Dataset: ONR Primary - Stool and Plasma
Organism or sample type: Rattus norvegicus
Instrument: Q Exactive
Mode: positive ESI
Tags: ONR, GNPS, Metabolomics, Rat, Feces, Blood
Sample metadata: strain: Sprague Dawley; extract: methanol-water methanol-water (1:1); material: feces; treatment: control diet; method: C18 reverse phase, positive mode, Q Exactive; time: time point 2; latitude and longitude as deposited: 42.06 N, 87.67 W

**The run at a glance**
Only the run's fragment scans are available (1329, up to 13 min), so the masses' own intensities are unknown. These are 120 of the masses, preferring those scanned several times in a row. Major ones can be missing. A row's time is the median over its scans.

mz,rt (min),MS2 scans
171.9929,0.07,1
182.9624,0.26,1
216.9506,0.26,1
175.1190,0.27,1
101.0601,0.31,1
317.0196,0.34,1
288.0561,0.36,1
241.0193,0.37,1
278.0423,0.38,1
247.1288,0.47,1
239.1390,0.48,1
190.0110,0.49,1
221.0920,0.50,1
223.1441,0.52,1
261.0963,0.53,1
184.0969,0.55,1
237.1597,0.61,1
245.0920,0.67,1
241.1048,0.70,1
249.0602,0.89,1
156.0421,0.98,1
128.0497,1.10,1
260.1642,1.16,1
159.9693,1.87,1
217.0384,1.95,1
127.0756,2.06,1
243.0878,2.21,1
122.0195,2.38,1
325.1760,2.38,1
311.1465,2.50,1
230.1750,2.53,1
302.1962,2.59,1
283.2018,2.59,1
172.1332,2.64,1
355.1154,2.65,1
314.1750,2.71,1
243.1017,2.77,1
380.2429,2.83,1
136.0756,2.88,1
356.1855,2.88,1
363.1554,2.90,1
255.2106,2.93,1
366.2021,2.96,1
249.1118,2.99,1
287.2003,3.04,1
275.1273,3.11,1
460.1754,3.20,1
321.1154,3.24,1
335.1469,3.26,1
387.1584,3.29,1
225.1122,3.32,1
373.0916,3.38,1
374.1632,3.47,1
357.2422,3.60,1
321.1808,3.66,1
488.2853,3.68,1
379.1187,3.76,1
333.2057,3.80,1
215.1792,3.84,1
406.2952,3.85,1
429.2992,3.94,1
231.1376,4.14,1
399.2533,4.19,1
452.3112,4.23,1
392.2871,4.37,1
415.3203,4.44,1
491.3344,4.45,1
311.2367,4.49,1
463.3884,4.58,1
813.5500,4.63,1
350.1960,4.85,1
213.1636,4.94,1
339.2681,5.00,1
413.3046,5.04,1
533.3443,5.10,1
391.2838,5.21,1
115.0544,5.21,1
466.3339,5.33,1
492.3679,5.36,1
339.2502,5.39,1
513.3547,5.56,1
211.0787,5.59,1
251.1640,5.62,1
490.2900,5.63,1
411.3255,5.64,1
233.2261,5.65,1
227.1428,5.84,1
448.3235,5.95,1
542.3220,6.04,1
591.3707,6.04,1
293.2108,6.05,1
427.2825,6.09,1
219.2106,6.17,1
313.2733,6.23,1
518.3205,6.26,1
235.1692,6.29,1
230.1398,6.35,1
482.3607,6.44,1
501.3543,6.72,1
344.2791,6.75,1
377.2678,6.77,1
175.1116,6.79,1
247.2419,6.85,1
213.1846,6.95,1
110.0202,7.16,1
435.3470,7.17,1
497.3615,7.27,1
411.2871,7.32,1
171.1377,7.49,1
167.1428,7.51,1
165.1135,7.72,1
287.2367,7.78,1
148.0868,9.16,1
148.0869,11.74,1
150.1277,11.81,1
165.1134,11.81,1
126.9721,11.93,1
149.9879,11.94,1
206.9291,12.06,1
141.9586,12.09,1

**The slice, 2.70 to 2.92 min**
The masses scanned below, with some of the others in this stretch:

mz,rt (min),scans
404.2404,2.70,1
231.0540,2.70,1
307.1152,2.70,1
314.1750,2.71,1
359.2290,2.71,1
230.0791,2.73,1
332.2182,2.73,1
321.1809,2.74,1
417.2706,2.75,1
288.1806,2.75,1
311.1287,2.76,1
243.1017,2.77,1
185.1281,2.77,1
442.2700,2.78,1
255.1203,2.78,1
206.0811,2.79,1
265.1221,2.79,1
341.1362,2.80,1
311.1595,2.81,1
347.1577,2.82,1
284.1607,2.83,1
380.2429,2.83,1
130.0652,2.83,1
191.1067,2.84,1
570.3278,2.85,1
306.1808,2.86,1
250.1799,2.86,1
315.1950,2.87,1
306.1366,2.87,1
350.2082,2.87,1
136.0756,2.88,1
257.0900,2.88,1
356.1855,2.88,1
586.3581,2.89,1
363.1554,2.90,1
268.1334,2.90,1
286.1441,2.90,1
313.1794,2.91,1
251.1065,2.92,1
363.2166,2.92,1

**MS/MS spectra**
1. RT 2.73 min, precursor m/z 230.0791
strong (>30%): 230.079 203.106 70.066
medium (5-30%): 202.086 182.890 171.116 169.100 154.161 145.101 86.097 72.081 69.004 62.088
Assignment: Tentative composition C11H13NNaO3+. This ion alone may not settle the call. Confidence 0.77.
Annotated peaks: 70.066 C4H8N+; 72.081 C4H10N+; 230.079 precursor

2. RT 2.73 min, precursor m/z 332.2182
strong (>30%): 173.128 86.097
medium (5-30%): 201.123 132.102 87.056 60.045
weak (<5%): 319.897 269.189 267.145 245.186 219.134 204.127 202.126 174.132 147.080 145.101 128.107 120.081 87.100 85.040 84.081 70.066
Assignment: C15H30N3O5+; most likely C15H29N3O5 as [M+H]+. No structure assigned. Confidence 0.99. Likely class: Carboxylic acids and derivatives.
Chance of each structure for C15H29N3O5 [M+H]+: Ser-Ile-Ile, CCC(C)C(NC(=O)C(NC(=O)C(N)CO)C(C)CC)C(=O)O: 16%; Ser-Ile-Leu, CCC(C)C(NC(=O)C(N)CO)C(=O)NC(CC(C)C)C(=O)O: 10%; Ser-Leu-Leu, CC(C)CC(NC(=O)C(CC(C)C)NC(=O)C(N)CO)C(=O)O: 4%; Ser-Leu-Ile, CCC(C)C(NC(=O)C(CC(C)C)NC(=O)C(N)CO)C(=O)O: 4%; none of these: 66%
Annotated peaks: 60.045 C2H6NO+; 86.097 C5H12N+; 87.056 C3H7N2O+; 132.102 C6H14NO2+; 173.128 C8H17N2O2+; 201.123 C9H17N2O3+

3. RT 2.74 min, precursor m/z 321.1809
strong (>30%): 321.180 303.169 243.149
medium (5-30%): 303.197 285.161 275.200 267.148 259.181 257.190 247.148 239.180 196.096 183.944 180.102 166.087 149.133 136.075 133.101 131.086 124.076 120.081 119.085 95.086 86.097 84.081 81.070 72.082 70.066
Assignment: Tentative composition C17H25N2O4+. Confidence 0.59.
Annotated peaks: 70.066 C4H8N+; 72.082 C4H10N+; 81.070 C6H9+; 84.081 C5H10N+; 86.097 C5H12N+; 95.086 C7H11+; 119.085 C9H11+; 120.081 C8H10N+; 124.076 C7H10NO+; 131.086 C10H11+; 133.101 C10H13+; 136.075 C8H10NO+; 149.133 C11H17+; 166.087 C9H12NO2+; 180.102 C10H14NO2+; 196.096 C10H14NO3+; 243.149 C15H19N2O+ loss of C2H6O3; 259.181 C16H23N2O+ loss of CH2O3; 285.161 C17H21N2O2+ loss of 2 H2O; 321.180 precursor

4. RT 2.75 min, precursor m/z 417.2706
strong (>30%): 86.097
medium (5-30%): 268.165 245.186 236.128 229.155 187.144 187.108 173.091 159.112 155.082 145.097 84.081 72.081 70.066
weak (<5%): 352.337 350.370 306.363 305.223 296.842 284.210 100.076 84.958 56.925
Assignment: C19H37N4O6+; most likely C19H36N4O6 as [M+H]+. No structure assigned. Confidence 0.96. Likely class: Polypeptides.
Chance of each structure for C19H36N4O6 [M+H]+: CCC(C)C(NC(=O)C(CC(C)C)NC(=O)C(NC(=O)C(C)N)C(C)O)C(=O)O (in silico): 7%; CCC(C)C(NC(=O)C(NC(=O)C(C)N)C(C)O)C(=O)NC(CC(C)C)C(=O)O (in silico): 4%; CCC(C)C(NC(=O)C(NC(=O)C(NC(=O)C(C)N)C(C)O)C(C)CC)C(=O)O (in silico): 3%; none of these: 86%
Annotated peaks: 70.066 C4H8N+; 72.081 C4H10N+; 84.081 C5H10N+; 86.097 C5H12N+; 100.076 C5H10NO+; 145.097 C6H13N2O2+; 155.082 C7H11N2O2+; 159.112 C7H15N2O2+; 173.091 C7H13N2O3+; 187.108 C8H15N2O3+; 187.144 C9H19N2O2+; 229.155 C11H21N2O3+; 245.186 C12H25N2O3+; 268.165 C13H22N3O3+; 305.223 C18H29N2O2+

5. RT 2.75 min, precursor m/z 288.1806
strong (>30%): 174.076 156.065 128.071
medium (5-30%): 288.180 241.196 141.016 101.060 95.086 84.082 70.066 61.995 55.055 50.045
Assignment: C14H26NO5+; most likely C14H25NO5 as [M+H]+. No structure assigned. Confidence 0.88. Likely class: Carboxylic acids and derivatives.
Annotated peaks: 55.055 C4H7+; 70.066 C4H8N+; 84.082 C5H10N+; 95.086 C7H11+; 101.060 C5H9O2+; 128.071 C6H10NO2+; 156.065 C7H10NO3+; 174.076 C7H12NO4+; 288.180 precursor

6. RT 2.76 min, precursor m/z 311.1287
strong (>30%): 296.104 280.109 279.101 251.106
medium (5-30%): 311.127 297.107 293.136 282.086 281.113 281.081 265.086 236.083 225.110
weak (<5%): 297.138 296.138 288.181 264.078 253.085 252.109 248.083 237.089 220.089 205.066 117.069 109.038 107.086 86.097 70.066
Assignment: C19H19O4+; most likely C19H18O4 as [M+H]+. No structure assigned. Confidence 0.88.
Chance of each structure for C19H18O4 [M+H]+: COc1ccc2c(c1)C#CCc1cc(OC)c(OC)c(OC)c1-2: 20%; none of these: 80%
Annotated peaks: 251.106 C17H15O2+ loss of C2H4O2; 265.086 C17H13O3+ loss of C2H6O; 279.101 C18H15O3+ loss of CH4O; 280.109 C18H16O3+•; 281.081 C17H13O4+ loss of C2H6; 296.104 C18H16O4+•; 311.127 precursor

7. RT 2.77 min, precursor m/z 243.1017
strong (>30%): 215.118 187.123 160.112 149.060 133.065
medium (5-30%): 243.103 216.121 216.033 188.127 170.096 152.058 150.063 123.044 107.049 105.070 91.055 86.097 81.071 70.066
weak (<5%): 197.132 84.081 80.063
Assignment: Low-mass fragments fit 170.096 C12H12N+, 123.044 C7H7O2+, 107.049 C7H7O+, 105.070 C8H9+, 91.055 C7H7+, 86.097 C5H12N+, 81.071 C6H9+. Possible markers: 86.097 (leucine or isoleucine immonium). No formula scored well. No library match.

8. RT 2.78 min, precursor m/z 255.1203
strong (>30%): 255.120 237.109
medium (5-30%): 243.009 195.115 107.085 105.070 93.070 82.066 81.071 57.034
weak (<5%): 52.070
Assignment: Tentative composition C11H20NaO5+.

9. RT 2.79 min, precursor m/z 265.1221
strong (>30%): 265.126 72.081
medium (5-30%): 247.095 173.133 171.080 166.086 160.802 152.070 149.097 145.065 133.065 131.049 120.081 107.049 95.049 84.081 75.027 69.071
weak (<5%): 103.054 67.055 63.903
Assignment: Low-mass fragments fit 149.097 C10H13O+, 120.081 C8H10N+, 107.049 C7H7O+, 103.054 C8H7+, 95.049 C6H7O+, 84.081 C5H10N+, 72.081 C4H10N+, 67.055 C5H7+. No formula scored well. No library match.

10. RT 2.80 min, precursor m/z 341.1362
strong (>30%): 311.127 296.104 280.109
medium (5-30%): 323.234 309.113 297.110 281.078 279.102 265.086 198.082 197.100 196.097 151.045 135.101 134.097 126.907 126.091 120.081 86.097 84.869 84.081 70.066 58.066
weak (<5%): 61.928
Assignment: Mass differences fit CH2O to 311.127. Low-mass fragments fit 134.097 C9H12N+, 120.081 C8H10N+, 86.097 C5H12N+, 84.081 C5H10N+, 70.066 C4H8N+. No formula scored well. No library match.

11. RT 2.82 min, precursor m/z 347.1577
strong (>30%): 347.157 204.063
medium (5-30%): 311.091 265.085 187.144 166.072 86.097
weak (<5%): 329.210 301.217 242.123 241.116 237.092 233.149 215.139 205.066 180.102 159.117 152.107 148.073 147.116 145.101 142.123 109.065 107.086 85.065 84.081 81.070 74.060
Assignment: Low-mass fragments fit 166.072 C6H8N5O+, 142.123 C8H16NO+, 107.086 C8H11+, 86.097 C5H12N+, 85.065 C5H9O+, 81.070 C6H9+, 74.060 C3H8NO+. Possible markers: 86.097 (leucine or isoleucine immonium). No formula scored well. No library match.

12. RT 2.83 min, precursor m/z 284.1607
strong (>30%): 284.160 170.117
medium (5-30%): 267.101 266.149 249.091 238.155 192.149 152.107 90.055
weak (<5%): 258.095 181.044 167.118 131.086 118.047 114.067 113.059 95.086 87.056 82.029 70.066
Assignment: Mass differences fit CH2O2 to 238.155. Tentative formulas, best first: C13H22N3O4+ 0.84. Top candidate: [M+H]+ of C13H21N3O4. Under C13H22N3O4+: fragment formulas: 266.149 C13H20N3O3+, 238.155 C12H20N3O2+, 192.149 C11H18N3+, 170.117 C9H16NO2+, 167.118 C9H15N2O+, 152.107 C9H14NO+, 131.086 C10H11+, 114.067 C4H8N3O+, 113.059 C6H9O2+, 95.086 C7H11+, 90.055 C3H8NO2+, 87.056 C3H7N2O+, 82.029 C4H4NO+, 70.066 C4H8N+. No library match.

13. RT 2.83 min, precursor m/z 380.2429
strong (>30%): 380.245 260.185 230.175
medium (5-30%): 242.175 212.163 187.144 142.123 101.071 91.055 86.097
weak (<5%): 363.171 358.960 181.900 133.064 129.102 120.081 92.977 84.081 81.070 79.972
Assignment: Tentative composition C21H34NO5+. This ion alone may not settle the call. Confidence 0.73.
Annotated peaks: 81.070 C6H9+; 91.055 C7H7+; 133.064 C9H9O+; 230.175 C12H24NO3+; 242.175 C13H24NO3+; 260.185 C13H26NO4+; 380.245 precursor

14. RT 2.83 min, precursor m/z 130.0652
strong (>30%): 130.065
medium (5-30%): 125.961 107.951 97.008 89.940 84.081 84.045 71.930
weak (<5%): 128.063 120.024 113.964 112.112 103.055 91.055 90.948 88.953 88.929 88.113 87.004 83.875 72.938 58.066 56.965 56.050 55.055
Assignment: Tentative composition C9H8N+. Possibly formed in the source.

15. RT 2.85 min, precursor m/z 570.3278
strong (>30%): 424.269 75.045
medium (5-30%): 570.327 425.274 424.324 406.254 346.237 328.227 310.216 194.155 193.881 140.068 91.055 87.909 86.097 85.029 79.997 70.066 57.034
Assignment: C29H48NO10+; most likely C29H47NO10 as [M+H]+. No structure assigned. Confidence 0.88.
Annotated peaks: 57.034 C3H5O+; 70.066 C4H8N+; 75.045 C3H7O2+; 85.029 C4H5O2+; 86.097 C5H12N+; 91.055 C7H7+; 194.155 C12H20NO+; 310.216 C21H28NO+; 328.227 C21H30NO2+; 424.269 C23H38NO6+; 570.327 precursor

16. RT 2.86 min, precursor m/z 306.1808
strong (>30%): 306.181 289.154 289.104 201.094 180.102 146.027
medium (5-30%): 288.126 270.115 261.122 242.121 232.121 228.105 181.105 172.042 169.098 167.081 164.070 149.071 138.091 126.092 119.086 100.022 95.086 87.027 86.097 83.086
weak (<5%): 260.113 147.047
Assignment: Tentative composition C16H24N3O3+. A better scan would help confirm this.

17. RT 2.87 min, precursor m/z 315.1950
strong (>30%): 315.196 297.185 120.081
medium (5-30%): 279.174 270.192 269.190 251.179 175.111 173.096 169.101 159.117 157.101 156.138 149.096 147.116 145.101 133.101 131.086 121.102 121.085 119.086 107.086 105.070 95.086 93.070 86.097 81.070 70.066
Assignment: Mass differences fit H2O to 297.185, 2 H2O to 279.174, CH2O2 to 269.190, CH2O2 + H2O to 251.179. Low-mass fragments fit 169.101 C13H13+, 159.117 C12H15+, 157.101 C12H13+, 149.096 C10H13O+, 145.101 C11H13+, 131.086 C10H11+, 121.102 C9H13+, 120.081 C8H10N+, 119.086 C9H11+, 107.086 C8H11+, 105.070 C8H9+, 95.086 C7H11+, 93.070 C7H9+, 86.097 C5H12N+, 81.070 C6H9+, 70.066 C4H8N+. Possible markers: 120.081 (phenylalanine immonium), 86.097 (leucine or isoleucine immonium), 70.066 (proline immonium). No formula scored well. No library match.

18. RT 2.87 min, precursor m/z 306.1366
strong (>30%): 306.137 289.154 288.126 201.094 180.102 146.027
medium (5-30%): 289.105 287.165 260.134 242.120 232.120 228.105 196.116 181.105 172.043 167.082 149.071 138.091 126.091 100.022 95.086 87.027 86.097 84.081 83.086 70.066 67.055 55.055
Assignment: C13H24NO5S+; most likely C13H23NO5S as [M+H]+. No structure assigned. Confidence 0.73.
Annotated peaks: 55.055 C4H7+; 67.055 C5H7+; 70.066 C4H8N+; 83.086 C6H11+; 84.081 C5H10N+; 86.097 C5H12N+; 87.027 C4H7S+; 95.086 C7H11+; 100.022 C4H6NS+; 126.091 C7H12NO+; 138.091 C8H12NO+; 146.027 C5H8NO2S+; 172.043 C7H10NO2S+; 180.102 C10H14NO2+; 196.116 C11H18NS+; 201.094 C10H17O2S+; 228.105 C11H18NO2S+ loss of C2H6O3; 306.137 precursor

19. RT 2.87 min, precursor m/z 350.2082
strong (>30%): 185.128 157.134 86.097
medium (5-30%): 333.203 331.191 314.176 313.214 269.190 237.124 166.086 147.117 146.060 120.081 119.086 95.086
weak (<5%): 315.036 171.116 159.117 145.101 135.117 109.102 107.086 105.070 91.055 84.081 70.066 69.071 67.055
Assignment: Likely Ile-Ala-Phe, CCC(C)C(N)C(=O)NC(C)C(=O)NC(Cc1ccccc1)C(=O)O or a close isomer (C18H27N3O4, [M+H]+). Confidence 0.70. Likely class: Polypeptides.
Annotated peaks: 84.081 C5H10N+; 86.097 C5H12N+; 95.086 C7H11+; 105.070 C8H9+; 107.086 C8H11+; 119.086 C9H11+; 120.081 C8H10N+; 135.117 C10H15+; 145.101 C11H13+; 146.060 C9H8NO+; 147.117 C11H15+; 157.134 C8H17N2O+; 159.117 C12H15+; 166.086 C9H12NO2+; 185.128 C9H17N2O2+; 237.124 C12H17N2O3+

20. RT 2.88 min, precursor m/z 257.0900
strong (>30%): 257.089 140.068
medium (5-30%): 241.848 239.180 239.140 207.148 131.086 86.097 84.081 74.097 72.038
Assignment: Tentative composition C12H14N2NaO3+. This ion alone may not settle the call.

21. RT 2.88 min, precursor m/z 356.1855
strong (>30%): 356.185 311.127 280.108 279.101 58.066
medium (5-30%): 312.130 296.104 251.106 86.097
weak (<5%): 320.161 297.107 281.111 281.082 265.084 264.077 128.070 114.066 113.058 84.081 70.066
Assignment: C21H26NO4+; most likely C21H26NO4 as [M]+. No structure assigned. Confidence 0.97. Likely class: Aporphines.
Chance of each structure for C21H26NO4 [M]+: Xanthoplanine, COc1cc2c(cc1O)CC1c3c(cc(OC)c(OC)c3-2)CC[N+]1(C)C: 21%; Menisperine, COc1ccc2c(c1O)-c1c(OC)c(OC)cc3c1C(C2)[N+](C)(C)CC3: 16%; COc1cc2c(cc1OC)-c1c(O)c(OC)cc3c1C(C2)[N+](C)(C)CC3: 6%; N-Methylcorydine, COc1cc2c3c(c1O)-c1c(ccc(OC)c1OC)CC3[N+](C)(C)CC2: 6%; COc1ccc2c(c1O)-c1c(OC)c(OC)cc3c1C(C2)C[N+](C)(C)C3: 3%; none of these: 48%
Annotated peaks: 58.066 C3H8N+; 70.066 C4H8N+; 84.081 C5H10N+; 86.097 C5H12N+; 251.106 C17H15O2+; 279.101 C18H15O3+; 296.104 C18H16O4+•; 311.127 C19H19O4+ loss of C2H7N; 356.185 precursor

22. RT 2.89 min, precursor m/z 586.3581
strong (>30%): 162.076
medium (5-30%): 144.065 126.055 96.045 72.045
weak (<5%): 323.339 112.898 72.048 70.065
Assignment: Tentative formulas, best first: C30H52NO10+ 0.79. Under C30H52NO10+: fragments: 162.076 C6H12NO4+, 144.065 C6H10NO3+, 126.055 C6H8NO2+, 96.045 C5H6NO+, 72.045 C3H6NO+, 70.065 C4H8N+. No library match.

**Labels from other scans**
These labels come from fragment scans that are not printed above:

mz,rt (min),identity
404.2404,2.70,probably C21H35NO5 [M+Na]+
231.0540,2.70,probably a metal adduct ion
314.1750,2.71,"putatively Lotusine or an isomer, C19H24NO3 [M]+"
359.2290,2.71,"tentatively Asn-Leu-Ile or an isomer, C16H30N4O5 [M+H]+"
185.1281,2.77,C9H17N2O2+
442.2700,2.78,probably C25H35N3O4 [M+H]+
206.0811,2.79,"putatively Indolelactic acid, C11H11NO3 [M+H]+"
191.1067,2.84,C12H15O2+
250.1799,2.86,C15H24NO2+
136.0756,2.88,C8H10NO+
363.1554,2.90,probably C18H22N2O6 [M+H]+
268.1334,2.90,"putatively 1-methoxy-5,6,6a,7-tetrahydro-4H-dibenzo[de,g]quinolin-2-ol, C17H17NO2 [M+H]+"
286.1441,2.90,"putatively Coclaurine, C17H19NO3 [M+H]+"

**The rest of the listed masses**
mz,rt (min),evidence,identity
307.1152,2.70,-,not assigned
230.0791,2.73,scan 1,tentatively C11H13NNaO3+
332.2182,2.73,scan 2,probably C15H29N3O5 [M+H]+
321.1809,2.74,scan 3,tentatively C17H25N2O4+
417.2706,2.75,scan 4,probably C19H36N4O6 [M+H]+
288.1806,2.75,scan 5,probably C14H25NO5 [M+H]+
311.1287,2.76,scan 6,probably C19H18O4 [M+H]+
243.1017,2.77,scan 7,not assigned
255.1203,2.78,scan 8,tentatively C11H20NaO5+
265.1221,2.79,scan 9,not assigned
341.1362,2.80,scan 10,not assigned
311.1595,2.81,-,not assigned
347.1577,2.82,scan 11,not assigned
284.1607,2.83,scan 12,not assigned
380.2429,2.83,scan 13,tentatively C21H34NO5+
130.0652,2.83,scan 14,tentatively C9H8N+
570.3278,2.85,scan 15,probably C29H47NO10 [M+H]+
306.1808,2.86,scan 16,tentatively C16H24N3O3+
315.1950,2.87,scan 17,not assigned
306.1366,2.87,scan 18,probably C13H23NO5S [M+H]+
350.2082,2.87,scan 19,"likely Ile-Ala-Phe or an isomer, C18H27N3O4 [M+H]+"
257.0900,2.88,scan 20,tentatively C12H14N2NaO3+
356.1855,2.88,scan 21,probably C21H26NO4 [M]+
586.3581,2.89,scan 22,not assigned
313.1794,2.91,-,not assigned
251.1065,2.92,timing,probably [M+H-NH3]+ of the molecule that gives 268.1334 (C17H17NO2)
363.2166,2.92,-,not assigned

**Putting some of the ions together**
- At 2.90 min, 2 masses probably come from one molecule, putatively 1-methoxy-5,6,6a,7-tetrahydro-4H-dibenzo[de,g]quinolin-2-ol (C17H17NO2): 268.1334 [M+H]+ and 251.1065 [M+H-NH3]+.